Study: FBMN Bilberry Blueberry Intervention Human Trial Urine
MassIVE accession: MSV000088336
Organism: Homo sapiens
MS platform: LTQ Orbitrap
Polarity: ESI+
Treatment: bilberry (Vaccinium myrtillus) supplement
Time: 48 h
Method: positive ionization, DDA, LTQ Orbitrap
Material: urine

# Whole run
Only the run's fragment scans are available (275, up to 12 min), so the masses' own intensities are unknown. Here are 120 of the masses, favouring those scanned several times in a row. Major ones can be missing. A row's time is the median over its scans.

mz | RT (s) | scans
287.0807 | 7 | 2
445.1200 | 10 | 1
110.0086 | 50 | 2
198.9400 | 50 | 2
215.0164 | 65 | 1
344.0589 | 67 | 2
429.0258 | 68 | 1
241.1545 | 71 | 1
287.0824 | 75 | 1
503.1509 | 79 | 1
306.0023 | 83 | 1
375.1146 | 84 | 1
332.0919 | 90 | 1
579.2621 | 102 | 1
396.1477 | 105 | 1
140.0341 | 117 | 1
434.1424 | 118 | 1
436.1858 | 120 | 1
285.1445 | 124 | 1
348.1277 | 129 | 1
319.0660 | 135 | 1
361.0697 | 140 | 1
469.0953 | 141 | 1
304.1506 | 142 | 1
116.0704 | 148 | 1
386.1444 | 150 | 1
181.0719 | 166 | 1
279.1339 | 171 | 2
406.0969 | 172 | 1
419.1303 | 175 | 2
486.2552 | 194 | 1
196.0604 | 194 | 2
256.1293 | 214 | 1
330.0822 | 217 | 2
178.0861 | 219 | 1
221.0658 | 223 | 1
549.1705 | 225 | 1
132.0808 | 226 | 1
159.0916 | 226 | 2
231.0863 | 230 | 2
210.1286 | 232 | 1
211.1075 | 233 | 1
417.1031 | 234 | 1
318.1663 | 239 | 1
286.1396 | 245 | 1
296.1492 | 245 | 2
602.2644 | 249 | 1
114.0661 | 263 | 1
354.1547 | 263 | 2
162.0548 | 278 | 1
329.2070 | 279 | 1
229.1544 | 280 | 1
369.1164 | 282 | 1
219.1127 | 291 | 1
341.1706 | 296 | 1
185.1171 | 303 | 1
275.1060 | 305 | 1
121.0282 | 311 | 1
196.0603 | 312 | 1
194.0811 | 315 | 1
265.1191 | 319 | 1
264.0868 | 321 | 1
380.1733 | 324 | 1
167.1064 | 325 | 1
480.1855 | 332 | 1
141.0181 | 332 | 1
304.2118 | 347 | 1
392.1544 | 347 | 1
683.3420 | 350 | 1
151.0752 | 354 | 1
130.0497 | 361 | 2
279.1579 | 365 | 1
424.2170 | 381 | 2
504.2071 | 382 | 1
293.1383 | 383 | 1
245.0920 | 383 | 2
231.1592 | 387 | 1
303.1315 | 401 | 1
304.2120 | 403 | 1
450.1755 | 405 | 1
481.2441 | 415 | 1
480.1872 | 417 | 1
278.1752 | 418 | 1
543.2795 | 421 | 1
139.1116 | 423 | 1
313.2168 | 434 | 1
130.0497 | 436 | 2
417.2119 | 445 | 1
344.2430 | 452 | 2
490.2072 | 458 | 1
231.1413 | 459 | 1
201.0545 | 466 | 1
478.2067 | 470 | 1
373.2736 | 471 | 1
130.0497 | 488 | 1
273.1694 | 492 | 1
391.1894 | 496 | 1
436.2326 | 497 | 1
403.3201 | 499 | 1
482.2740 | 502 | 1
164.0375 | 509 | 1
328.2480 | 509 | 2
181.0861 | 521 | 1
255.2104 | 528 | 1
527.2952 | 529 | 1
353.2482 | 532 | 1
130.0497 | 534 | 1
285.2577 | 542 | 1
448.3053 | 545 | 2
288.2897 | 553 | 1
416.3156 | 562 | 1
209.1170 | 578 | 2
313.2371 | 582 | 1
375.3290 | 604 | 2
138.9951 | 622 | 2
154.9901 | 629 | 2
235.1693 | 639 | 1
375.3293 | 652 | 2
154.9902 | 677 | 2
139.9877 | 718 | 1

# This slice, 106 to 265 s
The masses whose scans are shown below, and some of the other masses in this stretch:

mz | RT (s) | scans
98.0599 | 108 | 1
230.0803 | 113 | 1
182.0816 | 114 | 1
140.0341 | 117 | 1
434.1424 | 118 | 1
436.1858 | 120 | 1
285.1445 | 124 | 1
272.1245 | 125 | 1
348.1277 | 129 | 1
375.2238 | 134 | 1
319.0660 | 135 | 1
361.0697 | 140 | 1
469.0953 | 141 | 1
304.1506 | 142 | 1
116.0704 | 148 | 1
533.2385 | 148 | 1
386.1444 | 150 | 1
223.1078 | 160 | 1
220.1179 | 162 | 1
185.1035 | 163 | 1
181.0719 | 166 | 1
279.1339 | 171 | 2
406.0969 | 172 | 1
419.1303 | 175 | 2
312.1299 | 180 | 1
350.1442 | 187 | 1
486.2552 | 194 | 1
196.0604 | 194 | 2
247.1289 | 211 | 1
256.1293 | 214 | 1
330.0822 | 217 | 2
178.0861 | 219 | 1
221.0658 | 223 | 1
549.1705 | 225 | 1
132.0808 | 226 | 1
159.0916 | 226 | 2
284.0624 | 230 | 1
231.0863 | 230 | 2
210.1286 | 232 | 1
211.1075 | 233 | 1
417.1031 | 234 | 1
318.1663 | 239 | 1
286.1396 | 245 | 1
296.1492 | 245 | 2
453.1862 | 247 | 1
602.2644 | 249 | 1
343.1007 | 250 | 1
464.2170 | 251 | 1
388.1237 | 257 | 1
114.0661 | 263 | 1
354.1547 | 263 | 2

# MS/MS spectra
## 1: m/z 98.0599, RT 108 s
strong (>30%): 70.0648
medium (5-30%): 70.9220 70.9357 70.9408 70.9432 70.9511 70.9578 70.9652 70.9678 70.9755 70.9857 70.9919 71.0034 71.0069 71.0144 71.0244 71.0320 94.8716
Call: Tentative composition C5H8NO+. Some main peaks are unassigned, so the spectrum may be mixed.

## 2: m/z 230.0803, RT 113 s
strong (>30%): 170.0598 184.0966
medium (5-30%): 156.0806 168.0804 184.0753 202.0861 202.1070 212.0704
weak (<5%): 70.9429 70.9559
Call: Tentative composition C13H12NO3+.
Annotated peaks: 156.0806 C11H10N+ (C2H2O3 lost); 168.0804 C12H10N+ (CH2O3 lost); 170.0598 C11H8NO+ (C2H4O2 lost); 184.0753 C12H10NO+ (CH2O2 lost); 202.0861 C12H12NO2+ (CO lost); 212.0704 C13H10NO2+ (H2O lost)

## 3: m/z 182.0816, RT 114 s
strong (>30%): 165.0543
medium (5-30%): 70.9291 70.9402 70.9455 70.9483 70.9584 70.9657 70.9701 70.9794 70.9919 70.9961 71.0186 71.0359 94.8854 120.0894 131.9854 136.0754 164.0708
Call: Tentative composition C9H12NO3+.
Annotated peaks: 136.0754 C8H10NO+ (CH2O2 lost); 164.0708 C9H10NO2+ (H2O lost); 165.0543 C9H9O3+ (NH3 lost)
Ranked candidates for C9H11NO3 [M+H]+: 19% Tyrosine, NC(Cc1ccc(O)cc1)C(=O)O; 81% something else

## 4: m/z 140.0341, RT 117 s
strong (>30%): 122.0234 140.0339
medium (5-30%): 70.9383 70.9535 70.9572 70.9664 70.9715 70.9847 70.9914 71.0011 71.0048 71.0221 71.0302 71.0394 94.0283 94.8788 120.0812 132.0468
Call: Likely formula C6H5NO3 ([M+H]+, ion C6H6NO3+).
Annotated peaks: 94.0283 C5H4NO+ (CH2O2 lost); 122.0234 C6H4NO2+ (H2O lost); 140.0339 C6H6NO3+ precursor
Ranked candidates for C6H5NO3 [M+H]+: 8% 2-oxo-1H-pyridine-3-carboxylic acid, O=C(O)c1ccc[nH]c1=O; 3% 2-nitrophenol, O=[N+]([O-])c1ccccc1O; 89% something else

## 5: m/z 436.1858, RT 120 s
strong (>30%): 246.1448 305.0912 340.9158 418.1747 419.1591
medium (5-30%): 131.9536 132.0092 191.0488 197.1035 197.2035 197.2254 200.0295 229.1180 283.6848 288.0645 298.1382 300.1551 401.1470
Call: Tentative composition C24H26N3O5+.
Annotated peaks: 197.1035 C10H15NO3+•; 229.1180 C10H17N2O4+; 288.0645 C18H10NO3+ (C6H16N2O2 lost); 298.1382 C13H20N3O5+ (C11H6 lost); 305.0912 C18H13N2O3+ (C6H13NO2 lost); 418.1747 C24H24N3O4+ (H2O lost); 419.1591 C24H23N2O5+ (NH3 lost)

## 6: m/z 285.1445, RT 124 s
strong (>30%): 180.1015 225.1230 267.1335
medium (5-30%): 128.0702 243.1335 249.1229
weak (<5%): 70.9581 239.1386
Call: Likely formula C13H20N2O5 ([M+H]+, ion C13H21N2O5+). Likely class: Carboxylic acids and derivatives.
Annotated peaks: 128.0702 C6H10NO2+ (C7H11NO3 lost); 180.1015 C10H14NO2+ (C3H7NO3 lost); 225.1230 C11H17N2O3+ (C2H4O2 lost); 243.1335 C11H19N2O4+ (C2H2O lost); 249.1229 C13H17N2O3+ (2 H2O lost); 267.1335 C13H19N2O4+ (H2O lost)

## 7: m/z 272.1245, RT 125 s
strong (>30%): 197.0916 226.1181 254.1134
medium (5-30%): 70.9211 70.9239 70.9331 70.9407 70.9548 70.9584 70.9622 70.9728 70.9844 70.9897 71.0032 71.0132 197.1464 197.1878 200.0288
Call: Likely formula C11H17N3O5 ([M+H]+, ion C11H18N3O5+). A better scan would help confirm this.
Annotated peaks: 71.0132 C3H3O2+; 197.0916 C9H13N2O3+ (C2H5NO2 lost); 226.1181 C10H16N3O3+ (CH2O2 lost); 254.1134 C11H16N3O4+ (H2O lost)

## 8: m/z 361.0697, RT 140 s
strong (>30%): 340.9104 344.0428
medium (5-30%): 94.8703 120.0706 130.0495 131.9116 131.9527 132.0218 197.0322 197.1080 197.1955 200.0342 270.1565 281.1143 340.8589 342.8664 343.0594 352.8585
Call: Tentative composition C16H14ClN4O4+.
Annotated peaks: 130.0495 C5H8NO3+; 343.0594 C16H12ClN4O3+ (H2O lost); 344.0428 C16H11ClN3O4+ (NH3 lost)

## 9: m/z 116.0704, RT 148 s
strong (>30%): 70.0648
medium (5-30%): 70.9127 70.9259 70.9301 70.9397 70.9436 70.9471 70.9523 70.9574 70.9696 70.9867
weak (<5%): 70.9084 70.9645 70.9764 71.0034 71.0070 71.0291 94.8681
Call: Likely formula C5H9NO2 ([M+H]+, ion C5H10NO2+). Likely class: Carboxylic acids and derivatives.
Annotated peaks: 70.0648 C4H8N+ (CH2O2 lost)
Ranked candidates for C5H9NO2 [M+H]+: 21% Proline, O=C(O)C1CCCN1; 79% something else

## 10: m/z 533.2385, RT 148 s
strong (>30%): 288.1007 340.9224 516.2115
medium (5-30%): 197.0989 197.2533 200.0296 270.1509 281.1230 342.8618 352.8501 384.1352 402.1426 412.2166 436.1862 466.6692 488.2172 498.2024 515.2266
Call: Likely formula C21H36N6O8S ([M+H]+, ion C21H37N6O8S+). Likely class: Polypeptides.
Annotated peaks: 270.1509 C14H24NO2S+; 402.1426 C15H24N5O6S+ (C6H13NO2 lost); 412.2166 C18H30N5O6+ (C3H7NO2S lost); 488.2172 C20H34N5O7S+ (CH3NO lost); 515.2266 C21H35N6O7S+ (H2O lost); 516.2115 C21H34N5O8S+ (NH3 lost)

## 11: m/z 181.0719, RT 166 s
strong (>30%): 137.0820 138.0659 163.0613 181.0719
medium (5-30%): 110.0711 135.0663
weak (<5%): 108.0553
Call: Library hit: Theobromine; C7H8N4O2; [M+H]+; Cn1cnc2c1c(O)nc(=O)n2C. A positional isomer or stereoisomer could give the same spectrum. (Organoheterocyclic compounds > Imidazopyrimidines).
Annotated peaks: 108.0553 C5H6N3+ (C2H3NO2 lost); 110.0711 C5H8N3+ (C2HNO2 lost); 135.0663 C6H7N4+ (CH2O2 lost); 137.0820 C6H9N4+ (CO2 lost); 138.0659 C6H8N3O+ (HNCO lost); 163.0613 C7H7N4O+ (H2O lost); 181.0719 C7H9N4O2+ precursor

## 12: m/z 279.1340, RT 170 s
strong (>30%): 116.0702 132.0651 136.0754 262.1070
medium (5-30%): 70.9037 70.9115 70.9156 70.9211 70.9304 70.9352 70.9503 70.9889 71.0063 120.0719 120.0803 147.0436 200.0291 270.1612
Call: Tentatively tyrosyl-proline, NC(Cc1ccc(O)cc1)C(=O)N1CCCC1C(=O)O or a related isomer (C14H18N2O4, [M+H]+). Likely class: Carboxylic acids and derivatives.
Annotated peaks: 116.0702 C5H10NO2+ (C9H9NO2 lost); 120.0803 C8H10N+ (C6H9NO4 lost); 132.0651 C5H10NO3+ (C9H9NO lost); 136.0754 C8H10NO+ (C6H9NO3 lost); 147.0436 C9H7O2+ (C5H12N2O2 lost); 262.1070 C14H16NO4+ (NH3 lost)
Ranked candidates for C14H18N2O4 [M+H]+: 19% tyrosyl-proline, NC(Cc1ccc(O)cc1)C(=O)N1CCCC1C(=O)O; 81% something else

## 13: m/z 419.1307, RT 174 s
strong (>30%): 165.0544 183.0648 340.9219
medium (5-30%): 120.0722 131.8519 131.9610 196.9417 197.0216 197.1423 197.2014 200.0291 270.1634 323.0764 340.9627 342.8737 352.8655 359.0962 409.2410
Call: Tentative composition C19H24NaO9+. Some main peaks are unassigned, so the spectrum may be mixed.

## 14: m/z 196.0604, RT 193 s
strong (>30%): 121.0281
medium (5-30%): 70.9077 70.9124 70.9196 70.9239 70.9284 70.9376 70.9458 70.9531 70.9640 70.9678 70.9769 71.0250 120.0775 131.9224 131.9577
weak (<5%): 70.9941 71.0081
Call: The ion is C9H10NO4+.
Annotated peaks: 121.0281 C7H5O2+ (C2H5NO2 lost)

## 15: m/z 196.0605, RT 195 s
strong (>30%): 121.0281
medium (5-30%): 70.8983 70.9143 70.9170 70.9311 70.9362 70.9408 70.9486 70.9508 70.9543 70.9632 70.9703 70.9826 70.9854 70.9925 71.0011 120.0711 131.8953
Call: The ion is C9H10NO4+. Some main peaks are unassigned, so the spectrum may be mixed.

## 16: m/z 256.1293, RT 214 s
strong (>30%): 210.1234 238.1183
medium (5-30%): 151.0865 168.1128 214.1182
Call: Likely formula C11H17N3O4 ([M+H]+, ion C11H18N3O4+). Likely class: Carboxylic acids and derivatives.
Annotated peaks: 151.0865 C8H11N2O+ (C3H7NO3 lost); 168.1128 C8H14N3O+ (C3H4O3 lost); 210.1234 C10H16N3O2+ (CH2O2 lost); 214.1182 C9H16N3O3+ (C2H2O lost); 238.1183 C11H16N3O3+ (H2O lost)
Ranked candidates for C11H17N3O4 [M+H]+: 14% CC(=O)NC(CCCCNC(=O)CC#N)C(=O)O (in silico); 86% something else

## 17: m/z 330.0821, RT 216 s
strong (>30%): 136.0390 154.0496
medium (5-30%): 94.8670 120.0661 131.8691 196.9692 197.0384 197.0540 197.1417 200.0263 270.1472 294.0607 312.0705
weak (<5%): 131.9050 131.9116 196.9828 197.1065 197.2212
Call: The ion is C13H16NO9+. A better scan would help confirm this.
Annotated peaks: 120.0661 C4H10NO3+; 136.0390 C7H6NO2+ (C6H10O7 lost); 154.0496 C7H8NO3+ (C6H8O6 lost); 294.0607 C13H12NO7+ (2 H2O lost); 312.0705 C13H14NO8+ (H2O lost)

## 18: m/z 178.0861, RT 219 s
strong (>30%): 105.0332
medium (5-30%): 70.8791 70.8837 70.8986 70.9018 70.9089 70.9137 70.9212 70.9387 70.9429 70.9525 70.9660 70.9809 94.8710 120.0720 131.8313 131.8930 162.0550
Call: Likely formula C10H11NO2 ([M+H]+, ion C10H12NO2+). Some main peaks are unassigned, so the spectrum may be mixed.

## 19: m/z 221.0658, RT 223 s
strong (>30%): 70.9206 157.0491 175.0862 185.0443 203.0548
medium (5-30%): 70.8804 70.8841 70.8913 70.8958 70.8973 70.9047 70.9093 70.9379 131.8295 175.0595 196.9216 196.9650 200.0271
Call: Mass differences fit H2O to 203.0548, 2 H2O to 185.0443, CH2O2 to 175.0595, CH2O2 + H2O to 157.0491. No formula scored well. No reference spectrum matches.

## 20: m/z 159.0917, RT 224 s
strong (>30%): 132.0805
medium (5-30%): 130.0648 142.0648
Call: Likely formula C10H10N2 ([M+H]+, ion C10H11N2+).
Annotated peaks: 130.0648 C9H8N+ (CH3N lost); 132.0805 C9H10N+ (HCN lost); 142.0648 C10H8N+ (NH3 lost)
Ranked candidates for C10H10N2 [M+H]+: 15% 1,2,3,4-tetrahydropyrrolo[2,3-b]indole, c1ccc2c3c([nH]c2c1)NCC3; 85% something else

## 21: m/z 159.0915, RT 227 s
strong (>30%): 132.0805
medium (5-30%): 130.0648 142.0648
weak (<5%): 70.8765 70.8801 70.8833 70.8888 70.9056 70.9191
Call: Likely formula C10H10N2 ([M+H]+, ion C10H11N2+). A better scan would help confirm this.
Annotated peaks: 130.0648 C9H8N+ (CH3N lost); 132.0805 C9H10N+ (HCN lost); 142.0648 C10H8N+ (NH3 lost)
Ranked candidates for C10H10N2 [M+H]+: 13% 1,2,3,4-tetrahydropyrrolo[2,3-b]indole, c1ccc2c3c([nH]c2c1)NCC3; 87% something else

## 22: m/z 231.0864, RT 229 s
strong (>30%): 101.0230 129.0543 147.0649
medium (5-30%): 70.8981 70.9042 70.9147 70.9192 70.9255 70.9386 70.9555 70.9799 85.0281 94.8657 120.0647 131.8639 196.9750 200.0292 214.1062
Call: Likely formula C10H14O6 ([M+H]+, ion C10H15O6+). A better scan would help confirm this.
Annotated peaks: 85.0281 C4H5O2+ (C6H10O4 lost); 101.0230 C4H5O3+ (C6H10O3 lost); 129.0543 C6H9O3+ (C4H6O3 lost); 147.0649 C6H11O4+ (C4H4O2 lost)
Ranked candidates for C10H14O6 [M+H]+: 27% 2-(3-oxobutanoyloxy)ethyl 3-oxobutanoate, CC(=O)CC(=O)OCCOC(=O)CC(C)=O; 5% 1-(3-oxobutanoyloxy)ethyl 3-oxobutanoate, CC(=O)CC(=O)OC(C)OC(=O)CC(C)=O; 3% 2-[2-(3-oxobutanoyloxy)ethoxymethyl]prop-2-enoic acid, C=C(COCCOC(=O)CC(C)=O)C(=O)O; 65% something else

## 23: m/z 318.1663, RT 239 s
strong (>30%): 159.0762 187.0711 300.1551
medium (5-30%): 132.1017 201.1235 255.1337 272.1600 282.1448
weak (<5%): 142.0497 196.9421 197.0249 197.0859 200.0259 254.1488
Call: Likely formula C13H23N3O6 ([M+H]+, ion C13H24N3O6+).
Annotated peaks: 132.1017 C6H14NO2+ (C7H10N2O4 lost); 159.0762 C6H11N2O3+ (C7H13NO3 lost); 187.0711 C7H11N2O4+ (C6H13NO2 lost); 201.1235 C9H17N2O3+ (C4H7NO3 lost); 254.1488 C12H20N3O3+ (CH2O2 + H2O lost); 255.1337 C12H19N2O4+ (CH5NO2 lost); 272.1600 C12H22N3O4+ (CH2O2 lost); 282.1448 C13H20N3O4+ (2 H2O lost); 300.1551 C13H22N3O5+ (H2O lost)

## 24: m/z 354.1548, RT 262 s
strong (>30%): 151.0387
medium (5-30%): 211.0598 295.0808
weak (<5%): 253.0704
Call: The ion is C17H24NO7+.
Annotated peaks: 151.0387 C8H7O3+; 211.0598 C10H11O5+ (C7H13NO2 lost); 295.0808 C14H15O7+ (C3H9N lost)

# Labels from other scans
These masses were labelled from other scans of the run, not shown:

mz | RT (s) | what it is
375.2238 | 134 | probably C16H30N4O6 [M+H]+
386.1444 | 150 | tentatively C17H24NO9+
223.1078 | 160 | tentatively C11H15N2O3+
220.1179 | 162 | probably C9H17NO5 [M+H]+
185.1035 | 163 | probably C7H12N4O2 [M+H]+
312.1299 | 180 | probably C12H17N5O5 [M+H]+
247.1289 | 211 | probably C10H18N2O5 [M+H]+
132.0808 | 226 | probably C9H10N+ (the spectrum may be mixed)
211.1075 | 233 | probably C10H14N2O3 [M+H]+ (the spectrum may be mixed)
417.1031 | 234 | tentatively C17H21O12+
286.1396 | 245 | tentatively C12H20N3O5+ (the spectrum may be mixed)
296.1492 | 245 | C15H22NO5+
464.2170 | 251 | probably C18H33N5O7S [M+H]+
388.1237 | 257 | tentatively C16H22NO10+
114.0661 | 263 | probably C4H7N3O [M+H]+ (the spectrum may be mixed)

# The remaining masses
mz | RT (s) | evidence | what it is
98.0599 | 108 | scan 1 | tentatively C5H8NO+ (the spectrum may be mixed)
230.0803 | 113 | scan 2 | tentatively C13H12NO3+
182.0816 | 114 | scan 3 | tentatively C9H12NO3+
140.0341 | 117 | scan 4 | probably C6H5NO3 [M+H]+
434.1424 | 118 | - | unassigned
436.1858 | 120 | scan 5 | tentatively C24H26N3O5+
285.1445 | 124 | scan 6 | probably C13H20N2O5 [M+H]+
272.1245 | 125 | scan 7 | probably C11H17N3O5 [M+H]+
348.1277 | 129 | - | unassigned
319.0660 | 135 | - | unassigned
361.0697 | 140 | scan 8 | tentatively C16H14ClN4O4+
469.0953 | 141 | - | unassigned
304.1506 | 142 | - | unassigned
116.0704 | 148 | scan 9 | probably C5H9NO2 [M+H]+
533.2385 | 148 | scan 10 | probably C21H36N6O8S [M+H]+
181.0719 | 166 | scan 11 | putatively Theobromine, C7H8N4O2 [M+H]+
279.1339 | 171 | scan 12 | tentatively tyrosyl-proline or an isomer, C14H18N2O4 [M+H]+
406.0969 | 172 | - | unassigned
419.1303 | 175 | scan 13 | tentatively C19H24NaO9+ (the spectrum may be mixed)
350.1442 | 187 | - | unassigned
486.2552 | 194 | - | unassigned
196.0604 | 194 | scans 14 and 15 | C9H10NO4+
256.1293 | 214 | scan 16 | probably C11H17N3O4 [M+H]+
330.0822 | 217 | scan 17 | probably C13H16NO9+
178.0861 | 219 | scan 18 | probably C10H11NO2 [M+H]+ (the spectrum may be mixed)
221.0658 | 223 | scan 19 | unassigned
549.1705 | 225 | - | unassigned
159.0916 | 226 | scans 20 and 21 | probably C10H10N2 [M+H]+
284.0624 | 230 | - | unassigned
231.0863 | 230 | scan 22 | probably C10H14O6 [M+H]+
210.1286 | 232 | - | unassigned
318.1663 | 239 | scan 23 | probably C13H23N3O6 [M+H]+
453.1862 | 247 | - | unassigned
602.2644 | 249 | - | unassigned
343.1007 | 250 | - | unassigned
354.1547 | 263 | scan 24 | C17H24NO7+